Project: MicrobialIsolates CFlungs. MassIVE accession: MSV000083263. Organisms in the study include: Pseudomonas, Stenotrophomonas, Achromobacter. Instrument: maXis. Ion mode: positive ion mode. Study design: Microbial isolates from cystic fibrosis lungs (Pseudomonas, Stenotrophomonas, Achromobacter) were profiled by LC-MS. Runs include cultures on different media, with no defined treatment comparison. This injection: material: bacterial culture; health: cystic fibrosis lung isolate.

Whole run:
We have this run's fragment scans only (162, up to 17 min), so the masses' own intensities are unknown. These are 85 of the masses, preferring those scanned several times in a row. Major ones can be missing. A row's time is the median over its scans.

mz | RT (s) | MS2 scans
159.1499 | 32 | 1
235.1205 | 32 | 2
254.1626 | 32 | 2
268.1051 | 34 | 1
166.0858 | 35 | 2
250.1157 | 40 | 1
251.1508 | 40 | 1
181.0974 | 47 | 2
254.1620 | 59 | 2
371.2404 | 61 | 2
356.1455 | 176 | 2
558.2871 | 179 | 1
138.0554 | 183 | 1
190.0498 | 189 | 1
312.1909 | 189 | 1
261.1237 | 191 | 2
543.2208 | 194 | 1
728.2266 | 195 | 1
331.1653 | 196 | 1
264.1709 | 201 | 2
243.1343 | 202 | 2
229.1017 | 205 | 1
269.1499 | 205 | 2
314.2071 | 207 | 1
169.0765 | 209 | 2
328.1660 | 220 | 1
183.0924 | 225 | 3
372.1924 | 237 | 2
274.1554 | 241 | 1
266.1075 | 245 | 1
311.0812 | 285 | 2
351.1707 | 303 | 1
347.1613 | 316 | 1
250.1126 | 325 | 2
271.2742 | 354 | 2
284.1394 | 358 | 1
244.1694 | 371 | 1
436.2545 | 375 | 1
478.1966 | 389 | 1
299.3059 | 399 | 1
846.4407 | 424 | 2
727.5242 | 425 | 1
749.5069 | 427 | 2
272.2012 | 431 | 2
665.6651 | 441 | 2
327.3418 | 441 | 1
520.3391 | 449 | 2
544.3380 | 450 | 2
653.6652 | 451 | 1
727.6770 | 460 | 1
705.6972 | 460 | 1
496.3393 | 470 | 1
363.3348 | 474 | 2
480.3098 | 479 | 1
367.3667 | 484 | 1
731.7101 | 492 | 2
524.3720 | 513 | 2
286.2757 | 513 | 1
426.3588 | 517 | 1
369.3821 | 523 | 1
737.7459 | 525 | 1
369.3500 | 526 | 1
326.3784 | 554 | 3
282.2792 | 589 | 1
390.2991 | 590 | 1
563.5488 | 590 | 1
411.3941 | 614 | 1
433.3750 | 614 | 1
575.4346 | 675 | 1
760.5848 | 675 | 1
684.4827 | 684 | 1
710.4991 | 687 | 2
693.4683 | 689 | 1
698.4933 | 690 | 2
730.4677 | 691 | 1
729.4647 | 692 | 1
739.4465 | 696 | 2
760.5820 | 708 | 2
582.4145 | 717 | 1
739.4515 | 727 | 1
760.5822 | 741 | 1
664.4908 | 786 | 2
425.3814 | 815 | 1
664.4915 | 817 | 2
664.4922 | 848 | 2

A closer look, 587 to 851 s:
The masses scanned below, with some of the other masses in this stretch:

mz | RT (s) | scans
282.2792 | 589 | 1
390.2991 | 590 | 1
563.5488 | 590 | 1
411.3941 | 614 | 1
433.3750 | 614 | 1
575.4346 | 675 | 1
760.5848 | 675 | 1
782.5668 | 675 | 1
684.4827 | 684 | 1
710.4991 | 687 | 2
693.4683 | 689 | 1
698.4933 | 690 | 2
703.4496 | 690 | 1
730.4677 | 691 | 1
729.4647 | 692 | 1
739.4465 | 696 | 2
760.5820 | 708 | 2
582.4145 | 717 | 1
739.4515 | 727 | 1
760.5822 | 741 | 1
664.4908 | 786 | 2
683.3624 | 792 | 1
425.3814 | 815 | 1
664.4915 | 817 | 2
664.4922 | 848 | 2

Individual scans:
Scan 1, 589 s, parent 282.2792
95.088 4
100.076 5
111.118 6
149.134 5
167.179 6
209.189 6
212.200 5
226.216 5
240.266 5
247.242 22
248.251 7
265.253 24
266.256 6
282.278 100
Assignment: Tentatively the lipid FA 18:1 amide (C18H35NO, [M+H]+). Confidence 0.55.
Peak assignments:
  100.076: C5H10NO+
  111.118: C8H15+
  149.134: C11H17+
  167.179: C12H23+
  209.189: C14H25O+ (C4H11N lost)
  212.200: C13H26NO+ (C5H10 lost)
  226.216: C14H28NO+ (C4H8 lost)
  247.242: C18H31+ (H2O + NH3 lost)
  265.253: C18H33O+ (NH3 lost)
  282.278: C18H36NO+ precursor

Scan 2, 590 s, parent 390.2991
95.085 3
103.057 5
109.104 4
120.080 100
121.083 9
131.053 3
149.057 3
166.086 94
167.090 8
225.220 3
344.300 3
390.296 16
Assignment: Level 2: Phe-C15:0 | C24H39NO3 | [M+H]+ | CCCCCCCCCCCCCCC(=O)NC(Cc1ccccc1)C(=O)O Chain isomers are possible.
Peak assignments:
  95.085: C7H11+
  120.080: C8H10N+
  166.086: C9H12NO2+
  390.296: C24H40NO3+ precursor

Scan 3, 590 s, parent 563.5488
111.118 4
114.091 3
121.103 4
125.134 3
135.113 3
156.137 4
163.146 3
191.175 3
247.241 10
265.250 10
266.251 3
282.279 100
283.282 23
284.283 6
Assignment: Appears at about the same time as scan 1, and together they fit one molecule, C18H35NO, as [M+H]+ there and [2M+H]+ here. That would make the ion C36H71N2O2+.
Peak assignments:
  247.241: C18H31+
  282.279: C18H36NO+

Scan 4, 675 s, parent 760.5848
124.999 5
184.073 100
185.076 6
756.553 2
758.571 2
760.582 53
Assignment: phosphatidylcholine; PC 34:1; C42H82NO8P; [M+H]+.
Peak assignments:
  124.999: C2H6O4P+
  184.073: C5H15NO4P+
  760.582: C42H83NO8P+ precursor

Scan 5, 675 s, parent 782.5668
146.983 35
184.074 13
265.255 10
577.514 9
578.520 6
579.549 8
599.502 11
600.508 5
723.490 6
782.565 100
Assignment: Appears at about the same time as scan 4, and the two masses fit one molecule, C42H82NO8P, as [M+H]+ there and [M+Na]+ here. Lipid PC 34:1 (C42H82NO8P, [M+Na]+); chains and positions are not fixed. Confidence 0.94.
Peak assignments:
  265.255: C18H33O+
  723.490: C39H73NaO8P+ (C3H9N lost)
  782.565: C42H82NNaO8P+ precursor

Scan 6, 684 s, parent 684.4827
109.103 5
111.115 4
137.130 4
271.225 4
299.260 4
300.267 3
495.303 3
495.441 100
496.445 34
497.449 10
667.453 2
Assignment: Level 3: PG 28:0 | C34H67O10P | [M+NH4]+.
Peak assignments:
  271.225: C16H31O3+
  299.260: C18H35O3+
  495.441: C31H59O4+

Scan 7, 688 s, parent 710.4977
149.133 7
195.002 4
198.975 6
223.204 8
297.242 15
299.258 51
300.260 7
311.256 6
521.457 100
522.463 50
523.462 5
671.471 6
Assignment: The ion is C36H73NO10P+. Confidence 0.97. Likely class: Glycerophospholipids.
Peak assignments:
  149.133: C11H17+
  223.204: C15H27O+
  297.242: C18H33O3+
  299.258: C18H35O3+
  311.256: C19H35O3+
  521.457: C33H61O4+

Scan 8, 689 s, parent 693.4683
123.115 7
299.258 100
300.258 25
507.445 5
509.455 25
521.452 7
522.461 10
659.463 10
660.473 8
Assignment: Ion formula probably C36H70O10P+.
Peak assignments:
  299.258: C18H35O3+
  507.445: C32H59O4+
  509.455: C32H61O4+

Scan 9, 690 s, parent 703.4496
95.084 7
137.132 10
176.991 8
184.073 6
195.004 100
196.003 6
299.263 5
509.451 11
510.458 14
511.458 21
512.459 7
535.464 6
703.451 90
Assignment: Ion formula probably C35H69NaO10P+.
Peak assignments:
  137.132: C10H17+
  176.991: C3H7NaO5P+
  703.451: C35H69NaO10P+ precursor

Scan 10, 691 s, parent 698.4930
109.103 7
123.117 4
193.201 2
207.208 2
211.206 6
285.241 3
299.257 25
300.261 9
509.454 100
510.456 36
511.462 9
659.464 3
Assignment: C35H73NO10P+; most likely C35H69O10P as [M+NH4]+. No structure assigned. Confidence 0.95.
Peak assignments:
  123.117: C9H15+
  211.206: C14H27O+
  299.257: C18H35O3+
  509.454: C32H61O4+

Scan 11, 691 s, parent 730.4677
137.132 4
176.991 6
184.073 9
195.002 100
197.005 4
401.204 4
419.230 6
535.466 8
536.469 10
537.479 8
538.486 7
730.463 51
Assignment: Ion formula probably C37H71NaO10P+.

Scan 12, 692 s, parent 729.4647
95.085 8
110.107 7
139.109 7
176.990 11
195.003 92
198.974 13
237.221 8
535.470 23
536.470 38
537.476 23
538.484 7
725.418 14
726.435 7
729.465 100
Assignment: Ion formula probably C37H71NaO10P+.
Peak assignments:
  139.109: C7H16NaO+
  195.003: C3H9NaO6P+
  729.465: C37H71NaO10P+ precursor

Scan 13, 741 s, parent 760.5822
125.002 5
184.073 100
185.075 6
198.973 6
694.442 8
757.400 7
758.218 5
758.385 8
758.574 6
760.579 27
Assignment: Level 3: PC 34:1 | C42H82NO8P | [M+H]+. Only the total of carbons and double bonds is known.
Peak assignments:
  184.073: C5H15NO4P+

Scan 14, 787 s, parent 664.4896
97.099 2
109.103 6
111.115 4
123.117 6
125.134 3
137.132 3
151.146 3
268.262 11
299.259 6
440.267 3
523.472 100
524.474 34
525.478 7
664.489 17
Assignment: phosphatidylethanolamine; PE 30:0; C35H70NO8P; [M+H]+.
Peak assignments:
  111.115: C8H15+
  123.117: C9H15+
  268.262: C17H34NO+
  299.259: C18H35O3+
  523.472: C33H63O4+
  664.489: C35H71NO8P+ precursor

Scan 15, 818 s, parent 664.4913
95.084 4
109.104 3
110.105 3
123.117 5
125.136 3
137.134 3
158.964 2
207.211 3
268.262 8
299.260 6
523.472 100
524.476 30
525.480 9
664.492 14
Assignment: Fragments are those of a phosphatidylethanolamine. Mass fits PE 30:0, C35H70NO8P, as [M+H]+.
Peak assignments:
  123.117: C9H15+
  268.262: C17H34NO+
  299.260: C18H35O3+
  523.472: C33H63O4+
  664.492: C35H71NO8P+ precursor

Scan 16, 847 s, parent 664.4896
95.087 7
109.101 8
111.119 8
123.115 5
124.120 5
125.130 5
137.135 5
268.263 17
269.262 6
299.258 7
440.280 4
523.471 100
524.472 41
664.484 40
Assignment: Fragments are those of a phosphatidylethanolamine. Mass fits PE 30:0, C35H70NO8P, as [M+H]+.
Peak assignments:
  95.087: C7H11+
  109.101: C8H13+
  268.263: C17H34NO+
  299.258: C18H35O3+
  440.280: C20H43NO7P+
  523.471: C33H63O4+
  664.484: C35H71NO8P+ precursor

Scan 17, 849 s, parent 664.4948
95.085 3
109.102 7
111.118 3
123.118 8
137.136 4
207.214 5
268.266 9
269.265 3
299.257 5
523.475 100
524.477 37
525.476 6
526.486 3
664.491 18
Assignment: Fragments are those of a phosphatidylethanolamine. Mass fits PE 30:0, C35H70NO8P, as [M+H]+.
Peak assignments:
  109.102: C8H13+
  123.118: C9H15+
  268.266: C17H34NO+
  299.257: C18H35O3+
  523.475: C33H63O4+
  664.491: C35H71NO8P+ precursor

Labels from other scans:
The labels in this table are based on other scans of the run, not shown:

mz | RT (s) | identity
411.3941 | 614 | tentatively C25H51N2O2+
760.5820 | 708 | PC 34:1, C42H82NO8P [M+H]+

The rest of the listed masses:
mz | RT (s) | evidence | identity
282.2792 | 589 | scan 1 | tentatively FA 18:1 amide, C18H35NO [M+H]+, usually a lab contaminant
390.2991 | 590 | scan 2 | putatively Phe-C15:0 or an isomer, C24H39NO3 [M+H]+
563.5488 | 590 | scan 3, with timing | probably [2M+H]+ of the molecule that gives 282.2792 (tentatively FA 18:1 amide), usually a lab contaminant
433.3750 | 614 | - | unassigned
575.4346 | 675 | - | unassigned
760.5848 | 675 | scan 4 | PC 34:1, C42H82NO8P [M+H]+
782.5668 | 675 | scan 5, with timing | probably [M+Na]+ of the molecule that gives 760.5848 (PC 34:1)
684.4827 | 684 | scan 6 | PG 28:0 or its isomer BMP, C34H67O10P [M+NH4]+
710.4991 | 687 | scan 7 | C36H73NO10P+
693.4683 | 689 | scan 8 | tentatively C36H70O10P+
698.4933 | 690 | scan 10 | probably C35H69O10P [M+NH4]+
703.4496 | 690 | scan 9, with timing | probably [M+Na]+ of the molecule that gives 698.4933 (C35H69O10P)
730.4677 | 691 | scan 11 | perhaps an isotope peak of C37H71NaO10P+
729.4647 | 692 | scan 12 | tentatively C37H71NaO10P+
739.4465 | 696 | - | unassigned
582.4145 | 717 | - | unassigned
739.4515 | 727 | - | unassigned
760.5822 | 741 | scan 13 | PC 34:1, C42H82NO8P [M+H]+
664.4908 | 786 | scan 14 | PE 30:0, C35H70NO8P [M+H]+
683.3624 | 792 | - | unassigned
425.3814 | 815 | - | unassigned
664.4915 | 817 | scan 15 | PE 30:0, C35H70NO8P [M+H]+
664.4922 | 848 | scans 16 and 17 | PE 30:0, C35H70NO8P [M+H]+

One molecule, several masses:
- At 589 s, 2 masses probably come from one molecule, tentatively FA 18:1 amide (C18H35NO), usually a lab contaminant: 282.2792 [M+H]+ and 563.5488 [2M+H]+.
- At 675 s, 2 masses probably come from one molecule, PC 34:1 (C42H82NO8P): 760.5848 [M+H]+ and 782.5668 [M+Na]+.
- At 690 s, 2 masses probably come from one molecule, C35H69O10P: 698.4933 [M+NH4]+ and 703.4496 [M+Na]+.